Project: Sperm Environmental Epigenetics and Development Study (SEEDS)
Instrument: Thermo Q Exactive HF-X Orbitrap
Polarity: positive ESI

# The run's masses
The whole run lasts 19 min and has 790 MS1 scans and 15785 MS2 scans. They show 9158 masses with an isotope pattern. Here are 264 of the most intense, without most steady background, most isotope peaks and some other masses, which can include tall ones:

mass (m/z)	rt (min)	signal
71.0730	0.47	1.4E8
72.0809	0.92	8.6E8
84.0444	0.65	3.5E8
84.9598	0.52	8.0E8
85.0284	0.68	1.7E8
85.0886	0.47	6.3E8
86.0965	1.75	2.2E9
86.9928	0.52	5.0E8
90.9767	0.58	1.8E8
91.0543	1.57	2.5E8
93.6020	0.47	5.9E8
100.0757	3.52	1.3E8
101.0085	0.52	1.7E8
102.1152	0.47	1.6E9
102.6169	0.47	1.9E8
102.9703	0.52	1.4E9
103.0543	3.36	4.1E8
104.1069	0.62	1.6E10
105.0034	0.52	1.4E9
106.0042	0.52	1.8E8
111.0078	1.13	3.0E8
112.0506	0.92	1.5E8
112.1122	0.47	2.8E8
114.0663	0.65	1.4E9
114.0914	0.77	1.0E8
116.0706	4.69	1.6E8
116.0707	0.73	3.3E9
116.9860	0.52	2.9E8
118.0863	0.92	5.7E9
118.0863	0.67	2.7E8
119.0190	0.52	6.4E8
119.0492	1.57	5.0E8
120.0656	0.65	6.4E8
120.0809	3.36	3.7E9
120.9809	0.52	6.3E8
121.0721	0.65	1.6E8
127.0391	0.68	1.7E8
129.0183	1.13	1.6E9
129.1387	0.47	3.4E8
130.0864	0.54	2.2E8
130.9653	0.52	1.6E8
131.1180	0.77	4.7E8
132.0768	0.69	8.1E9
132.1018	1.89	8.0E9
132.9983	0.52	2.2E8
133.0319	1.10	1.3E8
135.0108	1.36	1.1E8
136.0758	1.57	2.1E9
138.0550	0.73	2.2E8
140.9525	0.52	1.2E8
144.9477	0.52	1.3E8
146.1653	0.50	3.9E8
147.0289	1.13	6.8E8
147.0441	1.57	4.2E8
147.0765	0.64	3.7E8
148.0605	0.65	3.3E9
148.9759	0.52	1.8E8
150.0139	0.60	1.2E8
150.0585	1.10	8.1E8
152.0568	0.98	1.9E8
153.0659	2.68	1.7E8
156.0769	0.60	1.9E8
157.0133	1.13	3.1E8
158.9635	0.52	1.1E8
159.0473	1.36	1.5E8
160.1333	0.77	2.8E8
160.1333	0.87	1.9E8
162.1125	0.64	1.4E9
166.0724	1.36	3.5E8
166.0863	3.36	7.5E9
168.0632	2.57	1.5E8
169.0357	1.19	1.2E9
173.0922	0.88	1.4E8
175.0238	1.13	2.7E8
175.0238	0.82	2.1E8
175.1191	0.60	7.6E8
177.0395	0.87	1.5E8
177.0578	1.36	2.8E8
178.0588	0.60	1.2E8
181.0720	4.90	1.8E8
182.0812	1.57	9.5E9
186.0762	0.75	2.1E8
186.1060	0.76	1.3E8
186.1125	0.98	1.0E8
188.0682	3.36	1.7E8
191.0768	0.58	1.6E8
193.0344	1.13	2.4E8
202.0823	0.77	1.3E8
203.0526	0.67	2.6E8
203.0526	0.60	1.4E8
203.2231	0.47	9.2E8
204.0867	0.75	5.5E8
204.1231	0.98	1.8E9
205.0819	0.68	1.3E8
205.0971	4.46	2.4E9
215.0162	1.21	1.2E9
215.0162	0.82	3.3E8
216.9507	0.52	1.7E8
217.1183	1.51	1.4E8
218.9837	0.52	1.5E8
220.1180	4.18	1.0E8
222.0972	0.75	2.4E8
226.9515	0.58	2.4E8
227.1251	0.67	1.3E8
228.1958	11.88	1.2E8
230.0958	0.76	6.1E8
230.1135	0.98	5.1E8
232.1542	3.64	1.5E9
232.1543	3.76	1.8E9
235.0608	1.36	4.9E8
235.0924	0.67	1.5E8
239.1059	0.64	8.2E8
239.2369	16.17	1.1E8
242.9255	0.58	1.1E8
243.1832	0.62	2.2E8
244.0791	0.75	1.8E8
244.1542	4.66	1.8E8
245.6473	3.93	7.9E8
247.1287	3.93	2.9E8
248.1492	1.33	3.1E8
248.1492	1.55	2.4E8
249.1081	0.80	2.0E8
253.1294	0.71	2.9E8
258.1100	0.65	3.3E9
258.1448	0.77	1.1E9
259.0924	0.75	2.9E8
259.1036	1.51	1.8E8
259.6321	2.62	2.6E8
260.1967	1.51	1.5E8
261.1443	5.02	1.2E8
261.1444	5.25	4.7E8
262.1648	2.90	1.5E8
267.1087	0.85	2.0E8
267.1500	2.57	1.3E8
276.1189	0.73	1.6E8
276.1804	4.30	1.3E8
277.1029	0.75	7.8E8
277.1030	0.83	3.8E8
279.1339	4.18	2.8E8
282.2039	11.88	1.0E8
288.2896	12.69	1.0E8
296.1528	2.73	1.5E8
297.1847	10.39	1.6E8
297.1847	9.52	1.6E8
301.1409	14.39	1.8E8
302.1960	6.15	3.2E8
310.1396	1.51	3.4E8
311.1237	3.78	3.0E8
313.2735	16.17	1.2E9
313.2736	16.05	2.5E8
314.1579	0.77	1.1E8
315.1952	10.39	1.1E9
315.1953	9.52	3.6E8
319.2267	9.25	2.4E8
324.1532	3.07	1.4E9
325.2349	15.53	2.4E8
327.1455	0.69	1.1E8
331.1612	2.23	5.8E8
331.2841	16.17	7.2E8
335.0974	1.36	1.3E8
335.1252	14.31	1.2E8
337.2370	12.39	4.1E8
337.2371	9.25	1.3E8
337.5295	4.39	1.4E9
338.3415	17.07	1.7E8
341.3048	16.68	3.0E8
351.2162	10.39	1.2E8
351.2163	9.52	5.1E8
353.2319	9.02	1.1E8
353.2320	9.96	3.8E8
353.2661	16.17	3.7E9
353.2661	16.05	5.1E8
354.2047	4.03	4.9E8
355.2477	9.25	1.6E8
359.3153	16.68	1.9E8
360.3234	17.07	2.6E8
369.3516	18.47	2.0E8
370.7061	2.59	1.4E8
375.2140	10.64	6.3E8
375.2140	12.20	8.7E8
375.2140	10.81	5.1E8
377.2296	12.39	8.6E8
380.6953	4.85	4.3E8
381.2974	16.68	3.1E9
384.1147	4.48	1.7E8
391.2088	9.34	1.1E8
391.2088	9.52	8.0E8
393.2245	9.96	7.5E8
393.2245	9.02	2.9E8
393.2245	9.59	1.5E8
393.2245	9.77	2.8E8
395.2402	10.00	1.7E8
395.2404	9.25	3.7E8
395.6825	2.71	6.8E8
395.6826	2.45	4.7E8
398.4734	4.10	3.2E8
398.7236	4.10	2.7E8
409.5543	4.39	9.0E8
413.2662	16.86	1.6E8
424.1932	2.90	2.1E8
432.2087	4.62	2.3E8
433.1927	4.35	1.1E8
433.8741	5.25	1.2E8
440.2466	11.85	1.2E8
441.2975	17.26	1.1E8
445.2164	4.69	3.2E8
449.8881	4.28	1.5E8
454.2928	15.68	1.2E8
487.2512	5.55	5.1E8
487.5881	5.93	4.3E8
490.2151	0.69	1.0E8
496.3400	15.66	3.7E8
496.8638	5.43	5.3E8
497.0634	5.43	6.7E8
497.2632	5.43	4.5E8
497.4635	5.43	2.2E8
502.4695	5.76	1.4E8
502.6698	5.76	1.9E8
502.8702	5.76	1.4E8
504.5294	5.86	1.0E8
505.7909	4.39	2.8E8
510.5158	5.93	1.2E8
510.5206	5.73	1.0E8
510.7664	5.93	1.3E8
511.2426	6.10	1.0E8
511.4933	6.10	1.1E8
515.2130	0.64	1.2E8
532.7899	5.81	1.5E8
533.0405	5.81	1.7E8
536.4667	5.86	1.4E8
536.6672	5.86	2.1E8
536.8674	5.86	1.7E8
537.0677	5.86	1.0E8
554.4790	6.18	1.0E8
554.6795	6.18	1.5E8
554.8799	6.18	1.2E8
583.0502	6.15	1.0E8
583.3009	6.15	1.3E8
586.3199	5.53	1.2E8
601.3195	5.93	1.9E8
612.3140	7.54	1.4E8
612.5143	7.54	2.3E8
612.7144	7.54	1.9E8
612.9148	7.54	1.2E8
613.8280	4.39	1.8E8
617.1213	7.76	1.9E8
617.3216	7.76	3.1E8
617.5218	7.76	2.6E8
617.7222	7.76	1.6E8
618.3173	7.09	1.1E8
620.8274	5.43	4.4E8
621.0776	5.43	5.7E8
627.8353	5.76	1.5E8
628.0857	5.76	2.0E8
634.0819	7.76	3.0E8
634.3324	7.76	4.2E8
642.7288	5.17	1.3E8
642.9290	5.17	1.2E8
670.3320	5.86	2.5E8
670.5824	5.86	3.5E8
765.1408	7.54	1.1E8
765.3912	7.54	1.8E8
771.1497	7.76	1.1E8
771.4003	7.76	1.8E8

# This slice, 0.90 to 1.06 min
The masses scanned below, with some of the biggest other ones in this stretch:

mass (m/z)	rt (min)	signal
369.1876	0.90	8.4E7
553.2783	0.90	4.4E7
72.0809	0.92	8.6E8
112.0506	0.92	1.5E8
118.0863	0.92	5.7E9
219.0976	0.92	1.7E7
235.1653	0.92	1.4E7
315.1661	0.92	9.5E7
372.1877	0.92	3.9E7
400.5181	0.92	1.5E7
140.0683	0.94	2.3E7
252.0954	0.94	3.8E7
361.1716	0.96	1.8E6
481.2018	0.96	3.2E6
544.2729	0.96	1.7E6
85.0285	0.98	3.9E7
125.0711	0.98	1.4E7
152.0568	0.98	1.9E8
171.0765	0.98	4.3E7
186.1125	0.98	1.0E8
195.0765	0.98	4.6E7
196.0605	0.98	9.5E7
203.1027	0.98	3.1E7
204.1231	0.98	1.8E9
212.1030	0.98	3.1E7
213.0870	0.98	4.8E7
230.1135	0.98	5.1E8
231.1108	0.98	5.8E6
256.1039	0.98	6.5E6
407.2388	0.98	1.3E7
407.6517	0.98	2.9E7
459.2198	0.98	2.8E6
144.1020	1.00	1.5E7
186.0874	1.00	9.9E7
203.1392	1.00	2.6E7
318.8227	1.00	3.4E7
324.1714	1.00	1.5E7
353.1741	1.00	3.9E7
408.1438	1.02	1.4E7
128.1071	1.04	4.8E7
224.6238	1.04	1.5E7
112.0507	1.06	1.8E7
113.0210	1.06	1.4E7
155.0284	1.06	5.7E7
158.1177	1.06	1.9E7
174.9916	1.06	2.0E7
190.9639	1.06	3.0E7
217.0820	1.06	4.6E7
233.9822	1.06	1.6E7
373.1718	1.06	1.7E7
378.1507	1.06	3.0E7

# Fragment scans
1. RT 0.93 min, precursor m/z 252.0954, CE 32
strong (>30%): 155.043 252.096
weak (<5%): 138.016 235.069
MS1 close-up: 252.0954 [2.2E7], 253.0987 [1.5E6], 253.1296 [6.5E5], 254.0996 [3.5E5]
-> Likely prolylasparagine, NC(=O)CC(NC(=O)C1CCCN1)C(=O)O or a close isomer (C9H15N3O4, [M+Na]+).
Peak assignments:
- m/z 252.096 C9H15N3NaO4+ precursor
- m/z 155.043 C4H8N2NaO3+ loss of C5H7NO
- m/z 138.016 C4H5NNaO3+

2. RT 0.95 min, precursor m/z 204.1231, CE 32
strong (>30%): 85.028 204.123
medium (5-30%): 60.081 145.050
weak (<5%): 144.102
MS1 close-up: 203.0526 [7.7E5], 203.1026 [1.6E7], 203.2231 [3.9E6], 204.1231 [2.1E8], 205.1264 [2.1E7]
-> The ion is C9H18NO4+. Likely class: Carboxylic acids and derivatives.
Peak assignments:
- m/z 204.123 C9H18NO4+ precursor
- m/z 145.050 C6H9O4+ loss of C3H9N
- m/z 144.102 C7H14NO2+ loss of C2H4O2
- m/z 85.028 C4H5O2+
- m/z 60.081 C3H10N+

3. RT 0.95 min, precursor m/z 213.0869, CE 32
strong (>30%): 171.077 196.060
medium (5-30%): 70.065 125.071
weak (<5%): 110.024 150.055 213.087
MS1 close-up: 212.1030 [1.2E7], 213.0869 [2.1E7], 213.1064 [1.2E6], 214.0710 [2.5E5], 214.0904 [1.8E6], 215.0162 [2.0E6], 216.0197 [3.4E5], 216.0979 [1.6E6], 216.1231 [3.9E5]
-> The ion is C9H13N2O4+.
Peak assignments:
- m/z 213.087 C9H13N2O4+ precursor
- m/z 196.060 C9H10NO4+ loss of NH3
- m/z 171.077 C7H11N2O3+ loss of C2H2O
- m/z 125.071 C6H9N2O+ loss of C3H4O3
- m/z 70.065 C4H8N+

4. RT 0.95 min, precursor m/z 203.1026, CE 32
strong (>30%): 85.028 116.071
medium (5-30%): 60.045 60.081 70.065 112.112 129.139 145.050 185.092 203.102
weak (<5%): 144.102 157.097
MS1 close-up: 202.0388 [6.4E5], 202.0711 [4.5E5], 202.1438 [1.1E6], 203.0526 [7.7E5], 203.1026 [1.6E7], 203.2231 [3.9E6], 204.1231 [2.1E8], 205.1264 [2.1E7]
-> The ion is C8H15N2O4+. Likely class: Carboxylic acids and derivatives.
Peak assignments:
- m/z 203.102 C8H15N2O4+ precursor
- m/z 185.092 C8H13N2O3+ loss of H2O
- m/z 145.050 C6H9O4+ loss of C2H6N2
- m/z 116.071 C5H10NO2+ loss of C3H5NO2
- m/z 112.112 C7H14N+ loss of CHNO4
- m/z 85.028 C4H5O2+
- m/z 70.065 C4H8N+
- m/z 60.081 C3H10N+
- m/z 60.045 C2H6NO+

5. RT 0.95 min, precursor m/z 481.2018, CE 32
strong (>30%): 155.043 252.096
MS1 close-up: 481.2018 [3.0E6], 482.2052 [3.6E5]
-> Appears at about the same time as scan 1, and the two masses fit one molecule, C9H15N3O4, as [M+Na]+ there and [2M+Na]+ here. That would make the ion C18H30N6NaO8+.
Peak assignments:
- m/z 252.096 C9H15N3NaO4+
- m/z 155.043 C4H8N2NaO3+

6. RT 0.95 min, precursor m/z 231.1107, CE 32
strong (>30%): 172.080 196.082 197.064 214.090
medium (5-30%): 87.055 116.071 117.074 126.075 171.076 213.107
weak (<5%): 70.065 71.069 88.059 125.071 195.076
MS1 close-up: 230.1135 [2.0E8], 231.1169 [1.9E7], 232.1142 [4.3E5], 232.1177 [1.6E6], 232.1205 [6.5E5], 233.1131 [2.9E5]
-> Low-mass fragments fit 171.076 C7H11N2O3+, 116.071 C5H10NO2+, 87.055 C3H7N2O+. No formula scored well. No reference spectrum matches. The spectrum may be mixed.

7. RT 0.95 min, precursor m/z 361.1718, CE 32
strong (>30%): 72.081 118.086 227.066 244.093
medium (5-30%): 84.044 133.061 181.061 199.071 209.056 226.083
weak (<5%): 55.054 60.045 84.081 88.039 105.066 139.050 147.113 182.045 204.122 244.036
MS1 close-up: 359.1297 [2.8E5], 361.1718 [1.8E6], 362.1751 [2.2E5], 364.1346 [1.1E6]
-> Tentatively Asp-Gln-Val, CC(C)C(NC(=O)C(CCC(N)=O)NC(=O)C(N)CC(=O)O)C(=O)O or a related isomer (C14H24N4O7, [M+H]+).
Peak assignments:
- m/z 244.093 C9H14N3O5+
- m/z 227.066 C9H11N2O5+
- m/z 226.083 C9H12N3O4+
- m/z 199.071 C8H11N2O4+
- m/z 181.061 C8H9N2O3+
- m/z 133.061 C4H9N2O3+
- m/z 118.086 C5H12NO2+
- m/z 84.044 C4H6NO+
- m/z 72.081 C4H10N+

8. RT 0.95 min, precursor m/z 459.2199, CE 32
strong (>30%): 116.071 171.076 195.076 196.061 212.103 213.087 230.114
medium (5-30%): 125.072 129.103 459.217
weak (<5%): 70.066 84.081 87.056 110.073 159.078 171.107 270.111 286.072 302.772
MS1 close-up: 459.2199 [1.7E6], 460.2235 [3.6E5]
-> The ion is C18H31N6O8+. Likely class: Carboxylic acids and derivatives.
Peak assignments:
- m/z 459.217 C18H31N6O8+ precursor
- m/z 286.072 C15H12NO5+
- m/z 230.114 C9H16N3O4+
- m/z 213.087 C9H13N2O4+
- m/z 212.103 C9H14N3O3+
- m/z 196.061 C9H10NO4+
- m/z 195.076 C9H11N2O3+
- m/z 171.076 C7H11N2O3+
- m/z 129.103 C6H13N2O+
- m/z 116.071 C5H10NO2+
- m/z 87.056 C3H7N2O+
- m/z 70.066 C4H8N+

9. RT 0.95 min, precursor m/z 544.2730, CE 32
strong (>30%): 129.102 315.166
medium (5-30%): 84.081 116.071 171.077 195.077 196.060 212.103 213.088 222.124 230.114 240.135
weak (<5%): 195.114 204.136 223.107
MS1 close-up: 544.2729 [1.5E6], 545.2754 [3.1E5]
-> Best ion formula, uncertain: C22H38N7O9+.
Peak assignments:
- m/z 240.135 C11H18N3O3+
- m/z 230.114 C9H16N3O4+
- m/z 222.124 C11H16N3O2+
- m/z 212.103 C9H14N3O3+
- m/z 196.060 C9H10NO4+
- m/z 195.077 C9H11N2O3+
- m/z 171.077 C7H11N2O3+
- m/z 129.102 C6H13N2O+
- m/z 116.071 C5H10NO2+
- m/z 84.081 C5H10N+

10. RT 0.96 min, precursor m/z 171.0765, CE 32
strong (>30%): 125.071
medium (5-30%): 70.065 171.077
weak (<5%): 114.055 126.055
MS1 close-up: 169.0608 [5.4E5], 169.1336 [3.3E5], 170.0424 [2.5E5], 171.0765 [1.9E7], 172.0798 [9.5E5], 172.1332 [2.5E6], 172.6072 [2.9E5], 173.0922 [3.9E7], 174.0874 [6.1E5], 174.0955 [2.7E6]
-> Appears at about the same time as scan 3, which has this ion among its fragments, so it may be a piece formed before the scan. Without that clue: The ion is C7H11N2O3+. Likely class: Carboxylic acids and derivatives.
Peak assignments:
- m/z 171.077 C7H11N2O3+ precursor
- m/z 125.071 C6H9N2O+ loss of CH2O2
- m/z 70.065 C4H8N+

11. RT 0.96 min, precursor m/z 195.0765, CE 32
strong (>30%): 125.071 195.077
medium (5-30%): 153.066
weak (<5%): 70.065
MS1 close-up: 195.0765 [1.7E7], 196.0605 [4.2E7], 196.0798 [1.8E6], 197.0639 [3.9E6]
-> The ion is C9H11N2O3+. May be an in-source fragment.
Peak assignments:
- m/z 195.077 C9H11N2O3+ precursor
- m/z 153.066 C7H9N2O2+ loss of C2H2O
- m/z 125.071 C6H9N2O+ loss of C3H2O2

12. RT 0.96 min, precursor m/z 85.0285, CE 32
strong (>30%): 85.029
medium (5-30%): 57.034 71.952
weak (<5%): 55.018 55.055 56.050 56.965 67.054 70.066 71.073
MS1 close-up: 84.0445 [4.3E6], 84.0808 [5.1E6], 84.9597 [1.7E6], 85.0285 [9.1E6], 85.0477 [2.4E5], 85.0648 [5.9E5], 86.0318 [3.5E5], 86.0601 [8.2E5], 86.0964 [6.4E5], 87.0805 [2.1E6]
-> Appears at about the same time as scan 2, which has this ion among its fragments, so it may be a piece formed before the scan. From this scan alone: The ion is C4H5O2+. May be an in-source fragment.
Peak assignments:
- m/z 85.029 C4H5O2+ precursor
- m/z 57.034 C3H5O+ loss of CO
- m/z 55.018 C3H3O+ loss of CH2O

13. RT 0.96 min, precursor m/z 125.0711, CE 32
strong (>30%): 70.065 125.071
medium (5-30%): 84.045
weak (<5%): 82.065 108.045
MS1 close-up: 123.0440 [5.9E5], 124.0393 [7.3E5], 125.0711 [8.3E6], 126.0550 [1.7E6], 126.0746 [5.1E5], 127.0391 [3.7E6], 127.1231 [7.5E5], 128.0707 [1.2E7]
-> Elutes with scan 3, whose fragments include this mass, so it may be a piece formed before the scan. From this scan alone: The ion is C6H9N2O+. May be an in-source fragment.
Peak assignments:
- m/z 125.071 C6H9N2O+ precursor
- m/z 108.045 C6H6NO+ loss of NH3
- m/z 84.045 C4H6NO+ loss of C2H3N
- m/z 82.065 C5H8N+ loss of HNCO
- m/z 70.065 C4H8N+ loss of C2HNO

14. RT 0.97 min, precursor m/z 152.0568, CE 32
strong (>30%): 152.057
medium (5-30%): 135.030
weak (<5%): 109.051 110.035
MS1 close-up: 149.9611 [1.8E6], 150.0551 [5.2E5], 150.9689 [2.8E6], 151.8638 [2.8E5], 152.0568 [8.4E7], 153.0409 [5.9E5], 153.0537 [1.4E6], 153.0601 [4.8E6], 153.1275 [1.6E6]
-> The ion is C5H6N5O+. Likely class: Imidazopyrimidines.
Peak assignments:
- m/z 152.057 C5H6N5O+ precursor
- m/z 135.030 C5H3N4O+ loss of NH3
- m/z 110.035 C4H4N3O+ loss of CH2N2
- m/z 109.051 C4H5N4+ loss of HNCO

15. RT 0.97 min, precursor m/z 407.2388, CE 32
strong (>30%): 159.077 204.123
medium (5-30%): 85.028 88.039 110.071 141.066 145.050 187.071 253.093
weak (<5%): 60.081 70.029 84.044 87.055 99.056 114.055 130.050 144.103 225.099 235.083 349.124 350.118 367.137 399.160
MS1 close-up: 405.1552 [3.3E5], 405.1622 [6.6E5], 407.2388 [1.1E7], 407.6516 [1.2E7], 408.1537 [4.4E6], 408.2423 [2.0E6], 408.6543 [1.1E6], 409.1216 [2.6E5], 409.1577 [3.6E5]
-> The ion is C18H35N2O8+.
Peak assignments:
- m/z 253.093 C9H17O8+
- m/z 204.123 C9H18NO4+
- m/z 187.071 C7H11N2O4+
- m/z 159.077 C6H11N2O3+
- m/z 145.050 C6H9O4+
- m/z 141.066 C6H9N2O2+
- m/z 99.056 C4H7N2O+
- m/z 88.039 C3H6NO2+
- m/z 85.028 C4H5O2+
- m/z 84.044 C4H6NO+

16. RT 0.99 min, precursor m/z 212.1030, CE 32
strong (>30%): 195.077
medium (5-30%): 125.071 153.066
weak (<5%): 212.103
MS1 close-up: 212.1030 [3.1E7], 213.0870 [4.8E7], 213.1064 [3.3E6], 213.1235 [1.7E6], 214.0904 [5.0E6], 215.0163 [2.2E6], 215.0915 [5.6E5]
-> The ion is C9H14N3O3+. Likely class: Carboxylic acids and derivatives.
Peak assignments:
- m/z 212.103 C9H14N3O3+ precursor
- m/z 195.077 C9H11N2O3+ loss of NH3
- m/z 153.066 C7H9N2O2+ loss of C2H5NO
- m/z 125.071 C6H9N2O+ loss of C3H5NO2

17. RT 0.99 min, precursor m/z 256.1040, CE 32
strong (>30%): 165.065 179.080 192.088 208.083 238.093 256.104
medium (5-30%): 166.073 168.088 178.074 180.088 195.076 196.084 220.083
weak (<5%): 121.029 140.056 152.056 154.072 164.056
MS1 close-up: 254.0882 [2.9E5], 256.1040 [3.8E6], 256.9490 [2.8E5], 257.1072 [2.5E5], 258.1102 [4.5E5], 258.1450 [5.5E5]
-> Ion C9H14N5O4+, likely [M+H]+ of C9H13N5O4; structure open. Likely class: Pteridines and derivatives.
Peak assignments:
- m/z 256.104 C9H14N5O4+ precursor
- m/z 238.093 C9H12N5O3+ loss of H2O
- m/z 220.083 C9H10N5O2+ loss of 2 H2O
- m/z 208.083 C8H10N5O2+ loss of CH4O2
- m/z 196.084 C7H10N5O2+ loss of C2H4O2
- m/z 192.088 C8H10N5O+ loss of CH2O2 + H2O
- m/z 180.088 C7H10N5O+ loss of C2H4O3
- m/z 179.080 C7H9N5O+•
- m/z 168.088 C6H10N5O+ loss of C3H4O3
- m/z 166.073 C6H8N5O+ loss of C3H6O3
- m/z 165.065 C6H7N5O+•
- m/z 164.056 C6H6N5O+ loss of C3H8O3
Chance of each structure for C9H13N5O4 [M+H]+:
- 0.20 7,8-Dihydroneopterin, N=c1nc(O)c2c([nH]1)NCC(C(O)C(O)CO)=N2
- 0.06 Nc1nc2c(c(=O)[nH]1)NCC(C(O)C(O)CO)=N2
- 0.74 something else

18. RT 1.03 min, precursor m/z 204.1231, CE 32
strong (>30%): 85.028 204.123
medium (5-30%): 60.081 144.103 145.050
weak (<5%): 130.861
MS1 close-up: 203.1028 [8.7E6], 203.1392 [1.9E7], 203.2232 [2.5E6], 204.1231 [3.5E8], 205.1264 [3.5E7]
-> The ion is C9H18NO4+.
Peak assignments:
- m/z 204.123 C9H18NO4+ precursor
- m/z 145.050 C6H9O4+ loss of C3H9N
- m/z 85.028 C4H5O2+
- m/z 60.081 C3H10N+

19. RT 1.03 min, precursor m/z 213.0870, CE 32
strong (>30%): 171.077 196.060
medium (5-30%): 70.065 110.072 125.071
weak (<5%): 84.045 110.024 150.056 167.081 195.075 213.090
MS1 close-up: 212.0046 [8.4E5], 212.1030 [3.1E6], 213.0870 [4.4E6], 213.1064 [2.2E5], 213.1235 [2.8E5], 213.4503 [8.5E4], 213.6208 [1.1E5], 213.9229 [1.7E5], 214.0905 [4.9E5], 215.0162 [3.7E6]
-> The ion is C9H13N2O4+.
Peak assignments:
- m/z 196.060 C9H10NO4+ loss of NH3
- m/z 171.077 C7H11N2O3+ loss of C2H2O
- m/z 125.071 C6H9N2O+ loss of C3H4O3
- m/z 110.024 C5H4NO2+
- m/z 70.065 C4H8N+

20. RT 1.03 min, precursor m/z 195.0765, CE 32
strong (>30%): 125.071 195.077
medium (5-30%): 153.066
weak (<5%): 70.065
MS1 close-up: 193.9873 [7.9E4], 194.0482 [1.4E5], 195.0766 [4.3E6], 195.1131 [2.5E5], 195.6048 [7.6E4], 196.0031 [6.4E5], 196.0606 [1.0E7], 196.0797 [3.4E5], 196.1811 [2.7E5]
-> Appears at about the same time as scan 16, whose fragments include this mass, so it may be a piece broken off in the ion source. Going by this scan only: The ion is C9H11N2O3+. May be an in-source fragment.
Peak assignments:
- m/z 195.077 C9H11N2O3+ precursor
- m/z 153.066 C7H9N2O2+ loss of C2H2O
- m/z 125.071 C6H9N2O+ loss of C3H2O2
- m/z 70.065 C4H8N+

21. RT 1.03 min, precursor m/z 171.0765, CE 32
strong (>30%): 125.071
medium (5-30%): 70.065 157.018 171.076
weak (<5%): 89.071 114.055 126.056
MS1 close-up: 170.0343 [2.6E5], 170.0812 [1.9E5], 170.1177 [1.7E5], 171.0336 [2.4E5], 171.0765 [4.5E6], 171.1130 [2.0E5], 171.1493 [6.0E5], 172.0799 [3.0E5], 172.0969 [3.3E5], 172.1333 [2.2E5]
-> Comes out with scan 3, which has this ion among its fragments, so it may be a piece formed before the scan. From this scan alone: The ion is C7H11N2O3+. May be an in-source fragment.
Peak assignments:
- m/z 171.076 C7H11N2O3+ precursor
- m/z 126.056 C6H8NO2+ loss of CH3NO
- m/z 125.071 C6H9N2O+ loss of CH2O2
- m/z 70.065 C4H8N+

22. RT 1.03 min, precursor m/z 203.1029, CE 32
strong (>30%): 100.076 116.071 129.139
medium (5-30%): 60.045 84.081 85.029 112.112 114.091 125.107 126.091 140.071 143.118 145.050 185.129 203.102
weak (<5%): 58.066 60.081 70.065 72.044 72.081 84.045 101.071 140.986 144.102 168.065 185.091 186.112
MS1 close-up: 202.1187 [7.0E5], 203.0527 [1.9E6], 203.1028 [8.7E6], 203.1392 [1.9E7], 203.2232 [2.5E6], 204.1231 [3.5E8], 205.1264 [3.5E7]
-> The ion is C8H15N2O4+.
Peak assignments:
- m/z 203.102 C8H15N2O4+ precursor
- m/z 145.050 C6H9O4+ loss of C2H6N2
- m/z 140.071 C7H10NO2+ loss of CH5NO2
- m/z 126.091 C7H12NO+ loss of CH3NO3
- m/z 125.107 C7H13N2+ loss of CH2O4
- m/z 116.071 C5H10NO2+ loss of C3H5NO2
- m/z 114.091 C6H12NO+ loss of C2H3NO3
- m/z 112.112 C7H14N+ loss of CHNO4
- m/z 100.076 C5H10NO+
- m/z 85.029 C4H5O2+
- m/z 84.081 C5H10N+
- m/z 72.044 C3H6NO+
- m/z 70.065 C4H8N+
- m/z 60.081 C3H10N+
- m/z 60.045 C2H6NO+

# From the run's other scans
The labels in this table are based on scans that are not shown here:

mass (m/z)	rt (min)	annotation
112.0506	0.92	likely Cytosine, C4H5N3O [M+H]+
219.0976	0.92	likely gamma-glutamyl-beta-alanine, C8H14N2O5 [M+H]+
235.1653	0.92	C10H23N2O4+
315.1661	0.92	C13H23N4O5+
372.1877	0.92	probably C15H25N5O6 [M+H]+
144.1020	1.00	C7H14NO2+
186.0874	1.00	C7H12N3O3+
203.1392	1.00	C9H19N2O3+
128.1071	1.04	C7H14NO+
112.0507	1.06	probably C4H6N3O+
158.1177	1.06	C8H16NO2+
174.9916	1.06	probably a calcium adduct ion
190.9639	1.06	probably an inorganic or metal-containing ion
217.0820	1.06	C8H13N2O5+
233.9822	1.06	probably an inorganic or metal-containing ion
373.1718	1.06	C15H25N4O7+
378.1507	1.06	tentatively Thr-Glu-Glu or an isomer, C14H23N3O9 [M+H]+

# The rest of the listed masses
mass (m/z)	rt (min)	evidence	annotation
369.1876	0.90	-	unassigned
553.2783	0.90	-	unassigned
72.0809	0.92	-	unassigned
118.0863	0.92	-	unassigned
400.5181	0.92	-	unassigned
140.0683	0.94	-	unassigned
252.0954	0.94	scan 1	likely prolylasparagine or an isomer, C9H15N3O4 [M+Na]+
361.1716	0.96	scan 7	tentatively Asp-Gln-Val or an isomer, C14H24N4O7 [M+H]+
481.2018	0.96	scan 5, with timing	probably [2M+Na]+ of the molecule that gives 252.0954 (likely prolylasparagine or an isomer)
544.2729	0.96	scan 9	tentatively C22H38N7O9+
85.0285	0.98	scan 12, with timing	C4H5O2+, probably an in-source fragment of the molecule that gives 204.1231 (C9H18NO4+)
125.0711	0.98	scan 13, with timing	C6H9N2O+, probably an in-source fragment of the molecule that gives 213.0870 (C9H12N2O4)
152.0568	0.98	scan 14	C5H6N5O+
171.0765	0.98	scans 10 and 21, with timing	C7H11N2O3+, probably an in-source fragment of the molecule that gives 213.0870 (C9H12N2O4)
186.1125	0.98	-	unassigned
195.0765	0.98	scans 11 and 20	C9H11N2O3+
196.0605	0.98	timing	probably [M+H-NH3]+ of the molecule that gives 213.0870 (C9H12N2O4)
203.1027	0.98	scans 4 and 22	C8H15N2O4+
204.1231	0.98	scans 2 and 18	C9H18NO4+
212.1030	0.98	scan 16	C9H14N3O3+
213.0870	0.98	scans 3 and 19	C9H13N2O4+, which with 230.1135, 196.0605, 125.0711 and 171.0765 fits [M+H]+ of C9H12N2O4
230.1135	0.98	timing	probably [M+NH4]+ of the molecule that gives 213.0870 (C9H12N2O4)
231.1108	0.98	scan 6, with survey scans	probably an isotope peak of 230.1135
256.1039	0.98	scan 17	probably C9H13N5O4 [M+H]+
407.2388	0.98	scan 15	C18H35N2O8+
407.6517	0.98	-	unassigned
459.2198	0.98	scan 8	C18H31N6O8+
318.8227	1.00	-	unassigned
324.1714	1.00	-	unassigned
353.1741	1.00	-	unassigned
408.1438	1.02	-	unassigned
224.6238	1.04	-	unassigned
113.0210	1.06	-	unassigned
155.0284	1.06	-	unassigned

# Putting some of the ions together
- At 0.94 min, 2 masses probably come from one molecule, likely prolylasparagine or an isomer (C9H15N3O4): 252.0954 [M+Na]+ and 481.2018 [2M+Na]+.
- At 0.98 min, 5 masses probably come from one molecule, C9H12N2O4: 213.0870 [M+H]+, 230.1135 [M+NH4]+, 196.0605 [M+H-NH3]+, 125.0711 fragment and 171.0765 fragment.